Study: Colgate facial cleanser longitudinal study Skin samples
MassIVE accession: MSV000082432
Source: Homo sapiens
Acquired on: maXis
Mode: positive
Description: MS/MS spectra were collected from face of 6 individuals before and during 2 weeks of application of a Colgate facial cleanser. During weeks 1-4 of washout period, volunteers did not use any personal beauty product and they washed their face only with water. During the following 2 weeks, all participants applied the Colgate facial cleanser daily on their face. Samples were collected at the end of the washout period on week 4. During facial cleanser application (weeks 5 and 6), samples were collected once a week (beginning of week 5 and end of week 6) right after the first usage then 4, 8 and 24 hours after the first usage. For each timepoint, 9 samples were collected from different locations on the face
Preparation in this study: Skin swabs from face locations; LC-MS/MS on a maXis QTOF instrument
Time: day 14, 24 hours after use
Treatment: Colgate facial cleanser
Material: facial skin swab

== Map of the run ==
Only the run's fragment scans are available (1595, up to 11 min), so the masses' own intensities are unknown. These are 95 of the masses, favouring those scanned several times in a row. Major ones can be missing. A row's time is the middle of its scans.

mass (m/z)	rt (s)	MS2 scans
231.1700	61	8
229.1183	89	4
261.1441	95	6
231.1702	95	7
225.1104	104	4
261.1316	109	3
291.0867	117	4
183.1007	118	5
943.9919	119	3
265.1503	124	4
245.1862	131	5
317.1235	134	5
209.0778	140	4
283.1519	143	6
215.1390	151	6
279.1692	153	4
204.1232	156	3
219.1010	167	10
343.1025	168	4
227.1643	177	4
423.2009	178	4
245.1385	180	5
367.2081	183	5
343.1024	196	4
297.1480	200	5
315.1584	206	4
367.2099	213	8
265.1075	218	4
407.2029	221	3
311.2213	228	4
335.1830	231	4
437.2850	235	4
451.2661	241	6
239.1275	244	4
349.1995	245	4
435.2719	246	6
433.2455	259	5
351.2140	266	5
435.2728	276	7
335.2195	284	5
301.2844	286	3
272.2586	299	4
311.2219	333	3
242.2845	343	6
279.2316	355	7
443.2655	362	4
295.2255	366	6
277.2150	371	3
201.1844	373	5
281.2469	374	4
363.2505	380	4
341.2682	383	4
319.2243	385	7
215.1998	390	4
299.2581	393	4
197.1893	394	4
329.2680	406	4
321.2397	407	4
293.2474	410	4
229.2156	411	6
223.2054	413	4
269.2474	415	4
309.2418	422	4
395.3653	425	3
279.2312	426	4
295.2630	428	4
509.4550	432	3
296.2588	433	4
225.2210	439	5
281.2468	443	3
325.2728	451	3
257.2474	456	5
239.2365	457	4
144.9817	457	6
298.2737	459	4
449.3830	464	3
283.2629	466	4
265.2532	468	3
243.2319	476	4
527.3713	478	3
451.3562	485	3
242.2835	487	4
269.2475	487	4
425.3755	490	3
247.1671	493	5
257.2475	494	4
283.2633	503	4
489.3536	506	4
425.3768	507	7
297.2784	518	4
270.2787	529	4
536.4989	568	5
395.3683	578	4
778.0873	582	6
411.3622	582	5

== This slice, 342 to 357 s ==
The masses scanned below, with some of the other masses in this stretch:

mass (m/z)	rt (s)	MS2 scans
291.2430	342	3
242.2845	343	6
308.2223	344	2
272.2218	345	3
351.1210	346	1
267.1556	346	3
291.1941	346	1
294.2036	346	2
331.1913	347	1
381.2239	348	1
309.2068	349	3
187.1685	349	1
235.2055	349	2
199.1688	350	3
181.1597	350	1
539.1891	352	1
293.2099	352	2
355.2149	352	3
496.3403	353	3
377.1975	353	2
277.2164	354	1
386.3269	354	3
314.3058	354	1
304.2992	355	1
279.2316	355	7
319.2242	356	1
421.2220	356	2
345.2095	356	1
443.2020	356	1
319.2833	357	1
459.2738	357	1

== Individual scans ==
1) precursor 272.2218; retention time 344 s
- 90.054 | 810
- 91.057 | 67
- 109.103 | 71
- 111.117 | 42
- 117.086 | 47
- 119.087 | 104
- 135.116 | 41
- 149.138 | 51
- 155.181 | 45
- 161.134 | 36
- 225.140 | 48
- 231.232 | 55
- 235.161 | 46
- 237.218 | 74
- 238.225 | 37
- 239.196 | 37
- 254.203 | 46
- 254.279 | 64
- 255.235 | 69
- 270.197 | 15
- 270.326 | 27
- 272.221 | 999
Likely formula C15H29NO3 ([M+H]+, ion C15H30NO3+). Confidence 0.93.
Ranked candidates for C15H29NO3 [M+H]+:
N-Dodecanoyl-N-methylglycine, CCCCCCCCCCCC(=O)N(C)CC(=O)O: 0.16
2-(dodecanoylamino)propanoic acid, CCCCCCCCCCCC(=O)NC(C)C(=O)O: 0.06
none of these: 0.78
Peaks:
272.221 = C15H30NO3+ (precursor)
135.116 = C10H15+
111.117 = C8H15+
90.054 = C3H8NO2+

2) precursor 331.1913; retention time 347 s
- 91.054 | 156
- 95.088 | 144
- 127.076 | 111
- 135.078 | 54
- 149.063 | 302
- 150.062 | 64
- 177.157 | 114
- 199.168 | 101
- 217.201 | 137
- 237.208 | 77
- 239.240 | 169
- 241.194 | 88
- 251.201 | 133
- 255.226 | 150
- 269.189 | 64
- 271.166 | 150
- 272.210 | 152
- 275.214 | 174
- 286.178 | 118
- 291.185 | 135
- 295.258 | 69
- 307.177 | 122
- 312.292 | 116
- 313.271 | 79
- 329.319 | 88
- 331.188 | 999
Tentative composition C20H27O4+. A better scan would help confirm this.

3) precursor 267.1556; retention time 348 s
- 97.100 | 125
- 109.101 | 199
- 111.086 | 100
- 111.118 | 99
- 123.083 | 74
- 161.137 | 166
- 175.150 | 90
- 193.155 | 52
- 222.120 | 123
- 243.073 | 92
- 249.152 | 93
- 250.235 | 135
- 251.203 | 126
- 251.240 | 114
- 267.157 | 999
Tentative composition C13H24NaO4+. This ion alone may not settle the call.

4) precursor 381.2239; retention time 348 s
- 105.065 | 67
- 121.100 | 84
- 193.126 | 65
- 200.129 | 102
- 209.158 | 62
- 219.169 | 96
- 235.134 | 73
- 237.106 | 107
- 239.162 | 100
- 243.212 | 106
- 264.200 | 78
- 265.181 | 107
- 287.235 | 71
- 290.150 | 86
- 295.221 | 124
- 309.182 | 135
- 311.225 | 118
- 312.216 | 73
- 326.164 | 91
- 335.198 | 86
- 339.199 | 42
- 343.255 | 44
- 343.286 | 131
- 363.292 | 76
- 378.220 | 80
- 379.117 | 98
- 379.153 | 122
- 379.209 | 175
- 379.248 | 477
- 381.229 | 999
Mass differences fit C6H10O5 to 219.169. Small ions: 105.065 C3H9N2O2+.

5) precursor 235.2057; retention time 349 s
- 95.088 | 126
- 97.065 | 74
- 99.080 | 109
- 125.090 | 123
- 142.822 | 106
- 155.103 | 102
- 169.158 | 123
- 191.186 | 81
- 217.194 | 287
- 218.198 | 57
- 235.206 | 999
Tentative composition C16H27O+.

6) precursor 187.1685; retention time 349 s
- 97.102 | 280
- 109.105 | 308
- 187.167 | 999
Ion formula C11H23O2+; adduct and structure open. A better scan would help confirm this.

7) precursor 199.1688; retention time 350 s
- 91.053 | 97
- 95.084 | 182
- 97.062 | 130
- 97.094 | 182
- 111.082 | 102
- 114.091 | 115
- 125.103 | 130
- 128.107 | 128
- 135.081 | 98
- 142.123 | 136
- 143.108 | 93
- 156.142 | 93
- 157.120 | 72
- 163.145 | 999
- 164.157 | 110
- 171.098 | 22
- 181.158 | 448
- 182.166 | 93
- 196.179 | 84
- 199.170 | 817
Ion formula C12H23O2+; adduct and structure open.

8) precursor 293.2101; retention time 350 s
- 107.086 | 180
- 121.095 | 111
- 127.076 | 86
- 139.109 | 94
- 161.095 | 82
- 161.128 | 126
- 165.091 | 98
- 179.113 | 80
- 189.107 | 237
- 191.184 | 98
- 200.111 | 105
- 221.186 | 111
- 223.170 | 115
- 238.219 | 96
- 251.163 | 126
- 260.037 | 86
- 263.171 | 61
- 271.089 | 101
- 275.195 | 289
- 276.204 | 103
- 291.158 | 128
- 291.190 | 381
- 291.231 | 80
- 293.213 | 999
Ion formula C18H29O3+; adduct and structure open. A better scan would help confirm this.

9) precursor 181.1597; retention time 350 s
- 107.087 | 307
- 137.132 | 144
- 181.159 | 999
Ion formula C12H21O+; adduct and structure open. A better scan would help confirm this.

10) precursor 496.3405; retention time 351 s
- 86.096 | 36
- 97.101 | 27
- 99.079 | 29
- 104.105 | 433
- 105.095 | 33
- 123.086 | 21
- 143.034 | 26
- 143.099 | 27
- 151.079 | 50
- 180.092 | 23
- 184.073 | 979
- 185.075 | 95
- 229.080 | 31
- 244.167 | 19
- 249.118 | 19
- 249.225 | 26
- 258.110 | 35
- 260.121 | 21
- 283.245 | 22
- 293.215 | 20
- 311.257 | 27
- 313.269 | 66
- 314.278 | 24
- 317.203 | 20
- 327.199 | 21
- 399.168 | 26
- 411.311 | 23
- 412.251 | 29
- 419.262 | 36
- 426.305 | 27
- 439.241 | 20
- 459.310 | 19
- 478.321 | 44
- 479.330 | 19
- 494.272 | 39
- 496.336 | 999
[M+H]+ of LPC 16:0, C24H50NO7P (rule-based lipid annotation).
Peaks:
496.336 = C24H51NO7P+ (precursor)
184.073 = C5H15NO4P+

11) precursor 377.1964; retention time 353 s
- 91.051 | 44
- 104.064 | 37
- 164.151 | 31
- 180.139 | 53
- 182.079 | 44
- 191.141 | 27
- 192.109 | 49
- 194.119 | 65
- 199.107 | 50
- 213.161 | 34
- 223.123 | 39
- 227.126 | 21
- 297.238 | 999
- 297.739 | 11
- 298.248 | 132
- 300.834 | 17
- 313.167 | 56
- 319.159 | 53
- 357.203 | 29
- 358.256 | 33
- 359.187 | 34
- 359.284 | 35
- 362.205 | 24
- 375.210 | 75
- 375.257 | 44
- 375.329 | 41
Likely formula C16H34O6S ([M+Na]+, ion C16H34NaO6S+). Confidence 0.93.
Ranked candidates for C16H34O6S [M+Na]+:
2-(2-dodecoxyethoxy)ethyl hydrogen sulfate, CCCCCCCCCCCCOCCOCCOS(=O)(=O)O: 0.46
none of these: 0.54
Peaks:
313.167 = C13H29O6S+ (loss of C3H5Na)
297.238 = C16H34NaO3+ (loss of SO3)

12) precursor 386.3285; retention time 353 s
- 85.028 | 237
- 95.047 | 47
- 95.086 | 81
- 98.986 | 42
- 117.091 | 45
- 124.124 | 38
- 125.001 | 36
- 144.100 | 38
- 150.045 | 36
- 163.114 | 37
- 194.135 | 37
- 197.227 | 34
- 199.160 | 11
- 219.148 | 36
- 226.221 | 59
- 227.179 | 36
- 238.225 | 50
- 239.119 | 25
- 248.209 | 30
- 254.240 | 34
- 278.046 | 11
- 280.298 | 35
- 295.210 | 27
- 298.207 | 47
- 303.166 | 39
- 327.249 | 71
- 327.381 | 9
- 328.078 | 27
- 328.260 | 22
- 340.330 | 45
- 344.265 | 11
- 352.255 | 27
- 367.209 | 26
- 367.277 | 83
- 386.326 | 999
Tentative composition C22H44NO4+. A better scan would help confirm this.

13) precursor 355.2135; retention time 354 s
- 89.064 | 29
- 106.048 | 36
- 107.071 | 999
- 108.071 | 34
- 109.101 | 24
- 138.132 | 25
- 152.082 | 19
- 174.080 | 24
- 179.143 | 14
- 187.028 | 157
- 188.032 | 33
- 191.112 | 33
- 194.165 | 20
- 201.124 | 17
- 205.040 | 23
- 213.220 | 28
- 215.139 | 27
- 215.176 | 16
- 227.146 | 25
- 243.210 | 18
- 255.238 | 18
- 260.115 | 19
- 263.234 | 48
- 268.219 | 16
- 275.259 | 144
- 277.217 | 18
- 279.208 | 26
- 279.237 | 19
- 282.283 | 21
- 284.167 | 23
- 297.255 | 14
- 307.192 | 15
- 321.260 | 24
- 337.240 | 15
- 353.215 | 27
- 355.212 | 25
Appears at about the same time as scan 11, and together they fit one molecule, C16H34O6S, as [M+Na]+ there and [M+H]+ here. Likely 2-(2-dodecoxyethoxy)ethyl hydrogen sulfate, CCCCCCCCCCCCOCCOCCOS(=O)(=O)O or a close isomer (C16H34O6S, [M+H]+). Confidence 0.72.
Peaks:
355.212 = C16H35O6S+ (precursor)
275.259 = C16H35O3+ (loss of SO3)
187.028 = C4H11O6S+
107.071 = C4H11O3+

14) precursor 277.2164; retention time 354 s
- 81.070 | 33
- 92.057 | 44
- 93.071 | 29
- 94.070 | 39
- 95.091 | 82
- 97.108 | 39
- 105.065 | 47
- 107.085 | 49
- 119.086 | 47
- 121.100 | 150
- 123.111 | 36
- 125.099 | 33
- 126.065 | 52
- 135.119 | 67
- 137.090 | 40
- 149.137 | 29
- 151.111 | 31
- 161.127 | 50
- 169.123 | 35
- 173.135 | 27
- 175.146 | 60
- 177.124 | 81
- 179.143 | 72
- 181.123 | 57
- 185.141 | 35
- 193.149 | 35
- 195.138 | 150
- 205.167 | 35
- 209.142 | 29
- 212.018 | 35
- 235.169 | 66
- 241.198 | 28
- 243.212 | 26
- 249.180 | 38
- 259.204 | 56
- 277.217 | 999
Ion formula C18H29O2+; adduct and structure open.

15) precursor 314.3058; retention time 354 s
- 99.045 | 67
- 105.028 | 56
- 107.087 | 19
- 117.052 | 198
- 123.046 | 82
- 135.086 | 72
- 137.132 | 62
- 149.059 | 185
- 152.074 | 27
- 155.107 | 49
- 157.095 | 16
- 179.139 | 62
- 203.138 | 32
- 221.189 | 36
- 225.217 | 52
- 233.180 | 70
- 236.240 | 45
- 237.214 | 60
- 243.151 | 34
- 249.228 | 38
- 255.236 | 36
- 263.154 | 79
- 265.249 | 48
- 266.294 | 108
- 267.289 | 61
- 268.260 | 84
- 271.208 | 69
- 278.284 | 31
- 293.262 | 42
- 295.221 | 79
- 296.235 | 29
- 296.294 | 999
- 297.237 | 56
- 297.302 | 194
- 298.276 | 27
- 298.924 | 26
Likely formula C19H39NO2 ([M+H]+, ion C19H40NO2+). Confidence 0.87.
Peaks:
296.294 = C19H38NO+ (loss of H2O)
155.107 = C9H15O2+
137.132 = C10H17+
99.045 = C5H7O2+

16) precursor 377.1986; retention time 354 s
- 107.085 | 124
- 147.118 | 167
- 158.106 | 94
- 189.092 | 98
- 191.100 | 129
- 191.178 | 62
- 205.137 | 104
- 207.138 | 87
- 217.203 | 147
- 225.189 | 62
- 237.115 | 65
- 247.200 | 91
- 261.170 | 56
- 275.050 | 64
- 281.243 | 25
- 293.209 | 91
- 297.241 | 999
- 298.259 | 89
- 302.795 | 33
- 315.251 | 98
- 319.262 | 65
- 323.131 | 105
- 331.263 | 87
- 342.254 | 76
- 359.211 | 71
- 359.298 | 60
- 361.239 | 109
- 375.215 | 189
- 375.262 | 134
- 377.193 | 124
Comes out with scan 13, and together they fit one molecule, C16H34O6S, as [M+H]+ there and [M+Na]+ here. That would make the ion C16H34NaO6S+.
Ranked candidates for C16H34O6S [M+Na]+:
2-(2-dodecoxyethoxy)ethyl hydrogen sulfate, CCCCCCCCCCCCOCCOCCOS(=O)(=O)O: 0.42
none of these: 0.58
Peaks:
377.193 = C16H34NaO6S+ (precursor)
297.241 = C16H34NaO3+ (loss of SO3)
261.170 = C13H25O5+
237.115 = C10H21O4S+
207.138 = C13H19O2+
191.178 = C14H23+
147.118 = C11H15+
107.085 = C8H11+

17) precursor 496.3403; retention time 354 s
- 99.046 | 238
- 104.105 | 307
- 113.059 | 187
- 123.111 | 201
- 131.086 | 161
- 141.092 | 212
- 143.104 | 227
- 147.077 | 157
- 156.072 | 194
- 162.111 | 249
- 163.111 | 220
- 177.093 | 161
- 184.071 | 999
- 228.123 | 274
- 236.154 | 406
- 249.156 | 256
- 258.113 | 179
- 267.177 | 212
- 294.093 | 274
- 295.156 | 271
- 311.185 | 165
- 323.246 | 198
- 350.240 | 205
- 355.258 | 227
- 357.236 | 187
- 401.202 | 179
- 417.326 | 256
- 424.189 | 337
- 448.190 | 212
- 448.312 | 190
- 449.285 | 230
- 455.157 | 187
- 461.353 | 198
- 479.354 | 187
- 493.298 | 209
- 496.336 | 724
LPC 16:0, C24H50NO7P, [M+H]+; lysophosphatidylcholine by its class-specific fragments. The spectrum gives chain length, not branching or attachment site.
Peaks:
496.336 = C24H51NO7P+ (precursor)
355.258 = C17H40O5P+
228.123 = C11H18NO4+
163.111 = C11H15O+
141.092 = C8H13O2+
131.086 = C10H11+
113.059 = C6H9O2+

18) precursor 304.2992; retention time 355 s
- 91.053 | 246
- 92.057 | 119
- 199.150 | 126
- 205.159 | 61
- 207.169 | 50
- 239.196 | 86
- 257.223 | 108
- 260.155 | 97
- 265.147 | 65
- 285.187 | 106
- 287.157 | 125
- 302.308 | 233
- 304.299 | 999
Ion formula C21H38N+; adduct and structure open. A better scan would help confirm this.

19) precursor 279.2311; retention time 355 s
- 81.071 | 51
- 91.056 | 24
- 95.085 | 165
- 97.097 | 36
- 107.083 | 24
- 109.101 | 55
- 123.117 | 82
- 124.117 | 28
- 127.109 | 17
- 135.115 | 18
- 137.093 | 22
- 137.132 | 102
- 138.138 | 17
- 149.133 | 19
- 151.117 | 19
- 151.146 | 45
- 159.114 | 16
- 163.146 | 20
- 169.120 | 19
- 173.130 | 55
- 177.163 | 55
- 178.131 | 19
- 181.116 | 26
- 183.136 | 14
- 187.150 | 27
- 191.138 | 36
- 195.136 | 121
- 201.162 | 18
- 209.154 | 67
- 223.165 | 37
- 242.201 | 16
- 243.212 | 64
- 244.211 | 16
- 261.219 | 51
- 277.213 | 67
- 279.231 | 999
Ion formula C18H31O2+; adduct and structure open.

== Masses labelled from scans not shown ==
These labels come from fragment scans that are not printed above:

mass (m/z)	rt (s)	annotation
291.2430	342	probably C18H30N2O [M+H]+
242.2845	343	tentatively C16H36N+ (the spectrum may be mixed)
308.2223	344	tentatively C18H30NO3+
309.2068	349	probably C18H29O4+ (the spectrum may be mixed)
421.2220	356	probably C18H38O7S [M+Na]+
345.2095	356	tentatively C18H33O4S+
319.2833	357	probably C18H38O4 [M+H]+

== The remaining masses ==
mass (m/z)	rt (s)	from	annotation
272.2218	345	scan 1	probably C15H29NO3 [M+H]+
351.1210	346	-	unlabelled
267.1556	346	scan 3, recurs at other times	tentatively C13H24NaO4+ (perhaps background, or a peak's tail)
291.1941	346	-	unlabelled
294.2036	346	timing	probably [M+Na]+ of the molecule that gives 272.2218 (C15H29NO3)
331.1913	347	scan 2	tentatively C20H27O4+
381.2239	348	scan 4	unlabelled
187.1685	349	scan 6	probably C11H23O2+
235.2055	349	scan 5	tentatively C16H27O+
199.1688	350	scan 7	probably C12H23O2+
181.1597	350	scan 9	probably C12H21O+
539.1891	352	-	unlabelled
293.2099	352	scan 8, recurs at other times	probably C18H29O3+ (perhaps background, or a peak's tail)
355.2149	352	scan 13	likely 2-(2-dodecoxyethoxy)ethyl hydrogen sulfate or an isomer, C16H34O6S [M+H]+, usually a lab contaminant
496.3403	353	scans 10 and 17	LPC 16:0, C24H50NO7P [M+H]+
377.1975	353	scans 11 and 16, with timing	probably [M+Na]+ of the molecule that gives 355.2149 (likely 2-(2-dodecoxyethoxy)ethyl hydrogen sulfate or an isomer), usually a lab contaminant
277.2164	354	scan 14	probably C18H29O2+
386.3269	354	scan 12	tentatively C22H44NO4+
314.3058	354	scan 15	probably C19H39NO2 [M+H]+
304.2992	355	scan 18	probably C21H38N+
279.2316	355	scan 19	probably C18H31O2+
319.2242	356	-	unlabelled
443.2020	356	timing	probably [M+2Na-H]+ of the molecule that gives 421.2220 (C18H38O7S)
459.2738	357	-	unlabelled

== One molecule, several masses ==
- At 345 s, 2 masses probably come from one molecule, C15H29NO3: 272.2218 [M+H]+ and 294.2036 [M+Na]+.
- At 352 s, 2 masses probably come from one molecule, likely 2-(2-dodecoxyethoxy)ethyl hydrogen sulfate or an isomer (C16H34O6S), usually a lab contaminant: 355.2149 [M+H]+ and 377.1975 [M+Na]+.
- At 356 s, 2 masses probably come from one molecule, C18H38O7S: 421.2220 [M+Na]+ and 443.2020 [M+2Na-H]+.